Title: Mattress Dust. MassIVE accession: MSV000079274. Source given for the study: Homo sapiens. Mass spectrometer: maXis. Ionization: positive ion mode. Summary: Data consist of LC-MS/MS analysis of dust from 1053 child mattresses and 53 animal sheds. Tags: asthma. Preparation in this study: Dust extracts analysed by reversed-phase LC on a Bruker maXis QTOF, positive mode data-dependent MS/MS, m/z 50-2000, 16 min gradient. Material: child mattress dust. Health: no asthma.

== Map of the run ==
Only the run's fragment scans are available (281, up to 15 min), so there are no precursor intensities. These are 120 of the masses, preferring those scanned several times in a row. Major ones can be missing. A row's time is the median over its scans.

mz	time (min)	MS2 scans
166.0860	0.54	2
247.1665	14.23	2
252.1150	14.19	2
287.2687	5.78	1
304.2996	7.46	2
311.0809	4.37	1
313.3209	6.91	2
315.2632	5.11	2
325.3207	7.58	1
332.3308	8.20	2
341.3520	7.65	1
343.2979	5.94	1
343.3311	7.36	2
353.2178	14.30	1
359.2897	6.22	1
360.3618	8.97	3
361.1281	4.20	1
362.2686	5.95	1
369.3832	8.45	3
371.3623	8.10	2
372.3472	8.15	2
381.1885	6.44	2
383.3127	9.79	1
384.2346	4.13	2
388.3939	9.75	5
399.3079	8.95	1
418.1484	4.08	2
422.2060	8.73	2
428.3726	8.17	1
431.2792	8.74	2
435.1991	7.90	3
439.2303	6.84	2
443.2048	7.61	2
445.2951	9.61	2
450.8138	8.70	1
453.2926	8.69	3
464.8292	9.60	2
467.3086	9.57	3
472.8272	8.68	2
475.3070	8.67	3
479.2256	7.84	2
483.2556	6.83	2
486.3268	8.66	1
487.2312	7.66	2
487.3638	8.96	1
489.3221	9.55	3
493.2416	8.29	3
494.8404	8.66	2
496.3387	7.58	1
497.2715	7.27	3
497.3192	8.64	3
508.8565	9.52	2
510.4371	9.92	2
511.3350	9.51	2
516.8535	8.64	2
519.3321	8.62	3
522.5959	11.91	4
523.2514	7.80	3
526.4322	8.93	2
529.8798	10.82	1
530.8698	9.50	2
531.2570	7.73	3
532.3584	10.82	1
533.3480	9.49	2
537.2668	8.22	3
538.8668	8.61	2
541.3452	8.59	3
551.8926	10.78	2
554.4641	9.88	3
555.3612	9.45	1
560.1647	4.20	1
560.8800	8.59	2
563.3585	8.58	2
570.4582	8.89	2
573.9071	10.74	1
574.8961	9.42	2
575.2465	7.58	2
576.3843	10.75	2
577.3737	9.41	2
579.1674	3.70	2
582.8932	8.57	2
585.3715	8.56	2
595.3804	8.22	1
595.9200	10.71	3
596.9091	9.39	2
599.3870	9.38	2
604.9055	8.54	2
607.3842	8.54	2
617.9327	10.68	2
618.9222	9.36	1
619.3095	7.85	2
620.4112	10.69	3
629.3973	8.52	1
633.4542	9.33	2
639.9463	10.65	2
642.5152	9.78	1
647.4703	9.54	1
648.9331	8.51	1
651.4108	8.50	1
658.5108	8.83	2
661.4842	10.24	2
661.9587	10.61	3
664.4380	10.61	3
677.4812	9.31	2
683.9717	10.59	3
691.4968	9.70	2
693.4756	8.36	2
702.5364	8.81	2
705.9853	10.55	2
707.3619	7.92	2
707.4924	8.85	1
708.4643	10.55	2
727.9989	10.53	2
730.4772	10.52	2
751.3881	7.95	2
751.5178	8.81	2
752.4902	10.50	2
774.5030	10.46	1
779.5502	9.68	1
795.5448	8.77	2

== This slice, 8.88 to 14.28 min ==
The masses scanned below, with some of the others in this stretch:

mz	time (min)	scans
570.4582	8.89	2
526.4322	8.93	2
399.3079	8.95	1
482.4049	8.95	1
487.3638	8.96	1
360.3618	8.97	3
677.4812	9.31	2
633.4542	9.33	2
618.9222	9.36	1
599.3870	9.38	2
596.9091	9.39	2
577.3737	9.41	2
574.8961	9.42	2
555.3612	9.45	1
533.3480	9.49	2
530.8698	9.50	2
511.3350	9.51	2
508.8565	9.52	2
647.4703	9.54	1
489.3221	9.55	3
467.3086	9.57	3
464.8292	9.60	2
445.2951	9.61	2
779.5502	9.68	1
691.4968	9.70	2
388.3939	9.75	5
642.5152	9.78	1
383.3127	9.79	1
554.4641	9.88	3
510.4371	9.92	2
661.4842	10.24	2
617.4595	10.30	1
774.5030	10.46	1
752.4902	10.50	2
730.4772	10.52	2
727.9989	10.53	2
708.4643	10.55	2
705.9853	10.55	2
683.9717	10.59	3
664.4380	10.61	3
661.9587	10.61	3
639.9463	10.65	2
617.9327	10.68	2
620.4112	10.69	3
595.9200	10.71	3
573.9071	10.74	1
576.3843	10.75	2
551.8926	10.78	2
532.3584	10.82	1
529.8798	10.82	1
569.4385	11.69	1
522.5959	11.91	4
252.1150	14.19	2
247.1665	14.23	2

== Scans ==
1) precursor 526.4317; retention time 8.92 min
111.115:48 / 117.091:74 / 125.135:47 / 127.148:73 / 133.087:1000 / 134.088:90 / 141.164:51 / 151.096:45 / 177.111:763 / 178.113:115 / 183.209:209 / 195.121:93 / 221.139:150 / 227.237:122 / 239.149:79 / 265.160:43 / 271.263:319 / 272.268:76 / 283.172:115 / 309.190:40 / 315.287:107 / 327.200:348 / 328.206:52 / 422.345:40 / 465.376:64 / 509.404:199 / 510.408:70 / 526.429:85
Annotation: Ion C27H60NO8+, likely [M+NH4]+ of C27H56O8; structure open. Likely class: Organooxygen compounds.
Possible structures for C27H56O8 [M+NH4]+ (probability): CCCCCCCCCCCCCOCCOCCOCCOCCOCCOCCOCCO: 0.23 | CC(C)CCCCCCCCCCOCCOCCOCCOCCOCCOCCOCCO: 0.15 | something else: 0.62
Annotated peaks: m/z 117.091 C6H13O2+ | m/z 127.148 C9H19+ | m/z 141.164 C10H21+ | m/z 151.096 C6H15O4+ | m/z 183.209 C13H27+ | m/z 195.121 C8H19O5+ | m/z 227.237 C15H31O+ | m/z 239.149 C10H23O6+ | m/z 271.263 C17H35O2+ | m/z 327.200 C14H31O8+ | m/z 465.376 C25H53O7+ | m/z 509.404 C27H57O8+ | m/z 526.429 C27H60NO8+ precursor

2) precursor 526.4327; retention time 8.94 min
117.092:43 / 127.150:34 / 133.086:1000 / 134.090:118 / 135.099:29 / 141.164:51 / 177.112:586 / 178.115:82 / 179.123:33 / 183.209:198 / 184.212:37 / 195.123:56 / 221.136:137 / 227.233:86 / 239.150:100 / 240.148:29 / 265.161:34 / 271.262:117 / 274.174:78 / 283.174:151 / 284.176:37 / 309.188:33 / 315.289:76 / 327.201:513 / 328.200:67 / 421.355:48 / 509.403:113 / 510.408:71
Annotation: Ion C27H60NO8+, likely [M+NH4]+ of C27H56O8; structure open. Likely class: Organooxygen compounds. A better scan would help confirm this.
Possible structures for C27H56O8 [M+NH4]+ (probability): CCCCCCCCCCCCCOCCOCCOCCOCCOCCOCCOCCO: 0.13 | CC(C)CCCCCCCCCCOCCOCCOCCOCCOCCOCCOCCO: 0.11 | something else: 0.76
Annotated peaks: m/z 117.092 C6H13O2+ | m/z 141.164 C10H21+ | m/z 183.209 C13H27+ | m/z 195.123 C8H19O5+ | m/z 239.150 C10H23O6+ | m/z 271.262 C17H35O2+ | m/z 283.174 C12H27O7+ | m/z 327.201 C14H31O8+ | m/z 328.200 C13H30NO8+ | m/z 509.403 C27H57O8+

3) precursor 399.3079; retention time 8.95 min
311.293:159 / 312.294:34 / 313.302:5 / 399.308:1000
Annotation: Tentatively 2-[2-[2-(2-tridecan-7-yloxyethoxy)ethoxy]ethoxy]ethanol, CCCCCCC(CCCCCC)OCCOCCOCCOCCO or a related isomer (C21H44O5, [M+Na]+). Likely class: Organooxygen compounds. This ion alone may not settle the call.
Annotated peaks: m/z 311.293 C20H39O2+ | m/z 399.308 C21H44NaO5+ precursor

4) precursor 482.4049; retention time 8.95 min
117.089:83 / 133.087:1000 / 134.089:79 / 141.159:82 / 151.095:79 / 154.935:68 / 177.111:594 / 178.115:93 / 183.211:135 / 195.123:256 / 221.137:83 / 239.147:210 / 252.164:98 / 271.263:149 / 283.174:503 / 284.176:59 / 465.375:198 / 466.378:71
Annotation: Ion C25H56NO7+, likely [M+NH4]+ of C25H52O7; structure open.
Possible structures for C25H52O7 [M+NH4]+ (probability): CCCCCCCCCCCCCOCCOCCOCCOCCOCCOCCO: 0.24 | CCCCCCCCCCCC(C)OCCOCCOCCOCCOCCOCCO (in silico): 0.08 | something else: 0.68
Annotated peaks: m/z 117.089 C6H13O2+ | m/z 151.095 C6H15O4+ | m/z 183.211 C13H27+ | m/z 195.123 C8H19O5+ | m/z 239.147 C10H23O6+ | m/z 283.174 C12H27O7+ | m/z 465.375 C25H53O7+

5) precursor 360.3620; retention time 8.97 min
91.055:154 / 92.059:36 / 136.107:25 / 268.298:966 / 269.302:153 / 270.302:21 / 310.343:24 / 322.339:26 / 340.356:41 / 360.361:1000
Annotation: Tentatively Cetalkonium, CCCCCCCCCCCCCCCC[N+](C)(C)Cc1ccccc1 or a related isomer (C25H46N, [M]+). Likely class: Benzene and substituted derivatives. A better scan would help confirm this.
Annotated peaks: m/z 91.055 C7H7+ | m/z 268.298 C18H38N+ | m/z 360.361 C25H46N+ precursor

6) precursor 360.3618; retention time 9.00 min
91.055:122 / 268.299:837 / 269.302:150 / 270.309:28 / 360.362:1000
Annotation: Cetalkonium, CCCCCCCCCCCCCCCC[N+](C)(C)Cc1ccccc1 or a close isomer (C25H46N, [M]+). Likely class: Benzene and substituted derivatives.
Annotated peaks: m/z 91.055 C7H7+ | m/z 268.299 C18H38N+ | m/z 360.362 C25H46N+ precursor

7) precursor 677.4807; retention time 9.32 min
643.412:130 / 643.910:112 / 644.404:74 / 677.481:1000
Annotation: The ion is C34H70NaO11+. This ion alone may not settle the call.

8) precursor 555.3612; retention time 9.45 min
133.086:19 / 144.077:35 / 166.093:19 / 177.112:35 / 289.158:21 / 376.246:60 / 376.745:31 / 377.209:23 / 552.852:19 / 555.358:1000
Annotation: Ion formula probably C32H52NaO6+. A better scan would help confirm this.

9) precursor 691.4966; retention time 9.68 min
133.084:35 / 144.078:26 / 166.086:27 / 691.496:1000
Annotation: Ion C35H72NaO11+, likely [M+Na]+ of C35H72O11; structure open. A better scan would help confirm this.
Possible structures for C35H72O11 [M+Na]+ (probability): CCCCCCCCCCCCCCCOCCOCCOCCOCCOCCOCCOCCOCCOCCOCCO: 0.32 | CCCCCCCCCCCCCOCCOCCOCCOCCOCCOCCOCCOCCOCCOCCOCC: 0.06 | CCCCCCCCCCCCOCC(C)OCC(C)OCC(C)OCCOCCOCCOCCOCCOCCOCCO: 0.03 | something else: 0.59
Annotated peaks: m/z 133.084 C6H13O3+ | m/z 691.496 C35H72NaO11+ precursor

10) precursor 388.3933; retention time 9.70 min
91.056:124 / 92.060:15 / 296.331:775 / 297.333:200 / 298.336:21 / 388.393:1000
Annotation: N-Benzyldimethylstearyl ammonium, CCCCCCCCCCCCCCCCCC[N+](C)(C)Cc1ccccc1 or a close isomer (C27H50N, [M]+). Likely class: Benzene and substituted derivatives.
Annotated peaks: m/z 91.056 C7H7+ | m/z 296.331 C20H42N+ | m/z 388.393 C27H50N+ precursor

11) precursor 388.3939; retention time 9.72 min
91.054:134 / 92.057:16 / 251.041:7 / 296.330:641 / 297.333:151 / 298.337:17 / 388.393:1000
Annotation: N-Benzyldimethylstearyl ammonium, CCCCCCCCCCCCCCCCCC[N+](C)(C)Cc1ccccc1 or a close isomer (C27H50N, [M]+). Likely class: Benzene and substituted derivatives.
Annotated peaks: m/z 91.054 C7H7+ | m/z 296.330 C20H42N+ | m/z 388.393 C27H50N+ precursor

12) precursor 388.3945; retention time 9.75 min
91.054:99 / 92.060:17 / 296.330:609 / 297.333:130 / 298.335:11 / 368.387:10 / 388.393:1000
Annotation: N-Benzyldimethylstearyl ammonium, CCCCCCCCCCCCCCCCCC[N+](C)(C)Cc1ccccc1 or a close isomer (C27H50N, [M]+). Likely class: Benzene and substituted derivatives.
Annotated peaks: m/z 91.054 C7H7+ | m/z 296.330 C20H42N+ | m/z 388.393 C27H50N+ precursor

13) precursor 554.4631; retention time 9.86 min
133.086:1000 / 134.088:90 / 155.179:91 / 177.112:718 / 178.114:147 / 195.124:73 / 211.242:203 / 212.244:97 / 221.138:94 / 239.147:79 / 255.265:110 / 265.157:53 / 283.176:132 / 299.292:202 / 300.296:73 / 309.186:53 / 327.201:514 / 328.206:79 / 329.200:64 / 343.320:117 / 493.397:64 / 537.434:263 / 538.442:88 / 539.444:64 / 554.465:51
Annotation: Tentatively CCCCCCCCCCCCCCCOCCOCCOCCOCCOCCOCCOCCO or a related isomer (C29H60O8, [M+NH4]+). Likely class: Organooxygen compounds.
Annotated peaks: m/z 155.179 C11H23+ | m/z 195.124 C8H19O5+ | m/z 211.242 C15H31+ | m/z 239.147 C10H23O6+ | m/z 255.265 C17H35O+ | m/z 283.176 C12H27O7+ | m/z 299.292 C19H39O2+ | m/z 327.201 C14H31O8+ | m/z 537.434 C29H61O8+ | m/z 554.465 C29H64NO8+ precursor

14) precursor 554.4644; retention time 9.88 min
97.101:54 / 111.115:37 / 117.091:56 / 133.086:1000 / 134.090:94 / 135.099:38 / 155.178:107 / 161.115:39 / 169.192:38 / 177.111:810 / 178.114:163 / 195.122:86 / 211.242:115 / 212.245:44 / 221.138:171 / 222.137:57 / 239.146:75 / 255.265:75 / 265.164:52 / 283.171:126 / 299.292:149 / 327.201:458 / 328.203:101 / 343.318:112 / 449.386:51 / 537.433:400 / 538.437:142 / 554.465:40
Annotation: Tentatively CCCCCCCCCCCCCCCOCCOCCOCCOCCOCCOCCOCCO or a related isomer (C29H60O8, [M+NH4]+). Likely class: Organooxygen compounds.
Annotated peaks: m/z 97.101 C7H13+ | m/z 117.091 C6H13O2+ | m/z 155.178 C11H23+ | m/z 195.122 C8H19O5+ | m/z 211.242 C15H31+ | m/z 239.146 C10H23O6+ | m/z 255.265 C17H35O+ | m/z 265.164 C12H25O6+ | m/z 299.292 C19H39O2+ | m/z 327.201 C14H31O8+ | m/z 449.386 C25H53O6+ | m/z 537.433 C29H61O8+ | m/z 554.465 C29H64NO8+ precursor

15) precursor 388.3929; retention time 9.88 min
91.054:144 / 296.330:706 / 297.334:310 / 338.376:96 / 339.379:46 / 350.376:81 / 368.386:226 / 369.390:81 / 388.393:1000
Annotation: N-Benzyldimethylstearyl ammonium, CCCCCCCCCCCCCCCCCC[N+](C)(C)Cc1ccccc1 or a close isomer (C27H50N, [M]+). Likely class: Benzene and substituted derivatives.
Annotated peaks: m/z 91.054 C7H7+ | m/z 296.330 C20H42N+ | m/z 338.376 C23H48N+ | m/z 350.376 C24H48N+ | m/z 388.393 C27H50N+ precursor

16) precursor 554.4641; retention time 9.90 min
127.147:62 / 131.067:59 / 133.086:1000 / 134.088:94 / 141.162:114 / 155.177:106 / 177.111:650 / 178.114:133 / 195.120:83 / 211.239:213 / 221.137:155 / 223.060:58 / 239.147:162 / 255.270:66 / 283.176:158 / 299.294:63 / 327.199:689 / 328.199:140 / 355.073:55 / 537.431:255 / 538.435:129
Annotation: Tentatively CCCCCCCCCCCCCCCOCCOCCOCCOCCOCCOCCOCCO or a related isomer (C29H60O8, [M+NH4]+). Likely class: Organooxygen compounds.
Annotated peaks: m/z 127.147 C9H19+ | m/z 141.162 C10H21+ | m/z 195.120 C8H19O5+ | m/z 239.147 C10H23O6+ | m/z 255.270 C17H35O+ | m/z 283.176 C12H27O7+ | m/z 299.294 C19H39O2+ | m/z 327.199 C14H31O8+ | m/z 537.431 C29H61O8+ | m/z 538.435 C28H60NO8+

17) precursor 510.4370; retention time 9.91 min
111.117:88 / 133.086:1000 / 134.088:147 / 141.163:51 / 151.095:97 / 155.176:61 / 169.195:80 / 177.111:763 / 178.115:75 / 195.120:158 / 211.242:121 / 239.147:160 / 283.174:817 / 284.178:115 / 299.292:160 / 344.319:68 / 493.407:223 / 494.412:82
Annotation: Ion C27H60NO7+, likely [M+NH4]+ of C27H56O7; structure open. Likely class: Organooxygen compounds.
Possible structures for C27H56O7 [M+NH4]+ (probability): CCCCCCCCCCCCCCCOCCOCCOCCOCCOCCOCCO: 0.45 | something else: 0.55
Annotated peaks: m/z 111.117 C8H15+ | m/z 141.163 C10H21+ | m/z 151.095 C6H15O4+ | m/z 169.195 C12H25+ | m/z 211.242 C15H31+ | m/z 239.147 C10H23O6+ | m/z 283.174 C12H27O7+ | m/z 493.407 C27H57O7+

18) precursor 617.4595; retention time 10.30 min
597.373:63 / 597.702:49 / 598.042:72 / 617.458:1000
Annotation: The ion is C32H66NaO9+. This ion alone may not settle the call.

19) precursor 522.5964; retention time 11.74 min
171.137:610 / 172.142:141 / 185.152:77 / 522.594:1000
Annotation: Ion formula probably C36H76N+.

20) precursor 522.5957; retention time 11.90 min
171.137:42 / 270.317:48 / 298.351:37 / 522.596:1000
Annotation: The ion is C36H76N+.

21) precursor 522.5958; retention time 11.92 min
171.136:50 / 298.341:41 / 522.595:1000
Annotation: The ion is C36H76N+. A better scan would help confirm this.

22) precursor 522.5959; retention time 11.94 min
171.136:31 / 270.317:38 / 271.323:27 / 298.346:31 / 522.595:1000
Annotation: The ion is C36H76N+.
Annotated peaks: m/z 270.317 C18H40N+ | m/z 298.346 C20H44N+ | m/z 522.595 C36H76N+ precursor

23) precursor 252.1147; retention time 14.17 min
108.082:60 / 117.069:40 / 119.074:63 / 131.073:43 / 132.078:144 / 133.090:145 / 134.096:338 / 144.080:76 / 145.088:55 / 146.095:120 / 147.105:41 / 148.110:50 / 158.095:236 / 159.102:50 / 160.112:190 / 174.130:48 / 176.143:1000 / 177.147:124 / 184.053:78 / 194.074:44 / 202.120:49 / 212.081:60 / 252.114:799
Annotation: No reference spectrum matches. Ranked ion formulas (unconfirmed): C14H19ClNO+, score 0.33. Fragments with one fitting formula: 108.082 C7H10N+.

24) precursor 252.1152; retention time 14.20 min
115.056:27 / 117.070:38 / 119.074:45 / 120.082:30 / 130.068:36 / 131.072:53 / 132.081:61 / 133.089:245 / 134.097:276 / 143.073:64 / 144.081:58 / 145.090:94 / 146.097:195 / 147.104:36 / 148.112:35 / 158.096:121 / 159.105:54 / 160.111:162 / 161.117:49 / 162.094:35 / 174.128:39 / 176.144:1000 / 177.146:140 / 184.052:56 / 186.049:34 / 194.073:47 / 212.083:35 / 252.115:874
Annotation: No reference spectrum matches. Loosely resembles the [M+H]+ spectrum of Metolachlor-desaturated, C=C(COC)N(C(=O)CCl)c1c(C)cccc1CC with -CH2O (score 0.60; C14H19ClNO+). Ranked ion formulas (unconfirmed): C14H19ClNO+, score 0.27; C12H18N3OS+, score 0.15.

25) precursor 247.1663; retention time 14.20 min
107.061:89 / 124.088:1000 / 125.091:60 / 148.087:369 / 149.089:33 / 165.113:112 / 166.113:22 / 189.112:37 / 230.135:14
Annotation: Ion formula probably C12H19N6+.
Annotated peaks: m/z 107.061 C6H7N2+ | m/z 124.088 C6H10N3+ | m/z 148.087 C8H10N3+ | m/z 165.113 C8H13N4+

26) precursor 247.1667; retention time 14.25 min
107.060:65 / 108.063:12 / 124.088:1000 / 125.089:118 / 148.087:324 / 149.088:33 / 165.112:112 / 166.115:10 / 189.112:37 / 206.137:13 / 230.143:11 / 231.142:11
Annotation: Ion formula probably C12H19N6+.
Annotated peaks: m/z 107.060 C6H7N2+ | m/z 124.088 C6H10N3+ | m/z 148.087 C8H10N3+ | m/z 165.112 C8H13N4+

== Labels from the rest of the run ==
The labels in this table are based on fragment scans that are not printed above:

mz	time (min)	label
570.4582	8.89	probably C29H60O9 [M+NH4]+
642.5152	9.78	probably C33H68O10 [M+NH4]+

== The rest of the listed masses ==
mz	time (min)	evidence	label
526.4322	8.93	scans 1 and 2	probably C27H56O8 [M+NH4]+
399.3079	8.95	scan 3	tentatively 2-[2-[2-(2-tridecan-7-yloxyethoxy)ethoxy]ethoxy]ethanol or an isomer, C21H44O5 [M+Na]+, usually a lab contaminant
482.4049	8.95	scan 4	probably C25H52O7 [M+NH4]+
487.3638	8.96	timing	probably [M+Na]+ of the molecule that gives 482.4049 (C25H52O7)
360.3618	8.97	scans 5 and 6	Cetalkonium or an isomer, C25H46N [M]+, usually a lab contaminant
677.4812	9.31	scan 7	probably C34H70NaO11+
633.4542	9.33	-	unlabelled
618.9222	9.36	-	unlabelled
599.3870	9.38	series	probably an ethoxylated polymer, one of a series with steps of C2H4O
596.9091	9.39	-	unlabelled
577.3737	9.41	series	probably an ethoxylated polymer, one of a series with steps of C2H4O
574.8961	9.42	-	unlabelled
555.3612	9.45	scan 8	tentatively C32H52NaO6+, in a PEG-type series, so probably a contaminant
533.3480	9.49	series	probably an ethoxylated polymer, one of a series with steps of C2H4O
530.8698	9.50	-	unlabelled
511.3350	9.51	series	probably an ethoxylated polymer, one of a series with steps of C2H4O
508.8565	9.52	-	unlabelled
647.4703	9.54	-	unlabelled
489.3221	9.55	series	probably an ethoxylated polymer, one of a series with steps of C2H4O
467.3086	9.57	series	probably an ethoxylated polymer, one of a series with steps of C2H4O
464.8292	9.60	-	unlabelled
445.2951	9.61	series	probably an ethoxylated polymer, one of a series with steps of C2H4O
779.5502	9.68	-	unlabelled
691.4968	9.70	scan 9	probably C35H72O11 [M+Na]+
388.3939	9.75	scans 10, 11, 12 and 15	N-Benzyldimethylstearyl ammonium or an isomer, C27H50N [M]+, usually a lab contaminant
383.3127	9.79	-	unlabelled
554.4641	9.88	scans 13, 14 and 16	tentatively CCCCCCCCCCCCCCCOCCOCCOCCOCCOCCOCCOCCO or an isomer, C29H60O8 [M+NH4]+, usually a lab contaminant
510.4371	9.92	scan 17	probably C27H56O7 [M+NH4]+
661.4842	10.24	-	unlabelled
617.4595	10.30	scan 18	probably C32H66NaO9+
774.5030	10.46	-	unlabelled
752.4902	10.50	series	probably an ethoxylated polymer, one of a series with steps of C2H4O
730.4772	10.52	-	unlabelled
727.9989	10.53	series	probably an ethoxylated polymer, one of a series with steps of C2H4O
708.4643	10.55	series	probably an ethoxylated polymer, one of a series with steps of C2H4O
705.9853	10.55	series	probably an ethoxylated polymer, one of a series with steps of C2H4O
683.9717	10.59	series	probably an ethoxylated polymer, one of a series with steps of C2H4O
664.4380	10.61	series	probably an ethoxylated polymer, one of a series with steps of C2H4O
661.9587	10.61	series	probably an ethoxylated polymer, one of a series with steps of C2H4O
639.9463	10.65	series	probably an ethoxylated polymer, one of a series with steps of C2H4O
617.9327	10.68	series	probably an ethoxylated polymer, one of a series with steps of C2H4O
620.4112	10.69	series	probably an ethoxylated polymer, one of a series with steps of C2H4O
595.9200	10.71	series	probably an ethoxylated polymer, one of a series with steps of C2H4O
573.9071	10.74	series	probably an ethoxylated polymer, one of a series with steps of C2H4O
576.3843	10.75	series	probably an ethoxylated polymer, one of a series with steps of C2H4O
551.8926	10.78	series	probably an ethoxylated polymer, one of a series with steps of C2H4O
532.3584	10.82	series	probably an ethoxylated polymer, one of a series with steps of C2H4O
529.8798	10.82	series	probably an ethoxylated polymer, one of a series with steps of C2H4O
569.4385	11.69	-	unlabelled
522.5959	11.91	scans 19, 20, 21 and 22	tentatively C36H76N+
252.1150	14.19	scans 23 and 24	unlabelled
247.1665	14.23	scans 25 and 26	tentatively C12H19N6+

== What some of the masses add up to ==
- At 8.95 min, 2 masses probably come from one molecule, C25H52O7: 482.4049 [M+NH4]+ and 487.3638 [M+Na]+.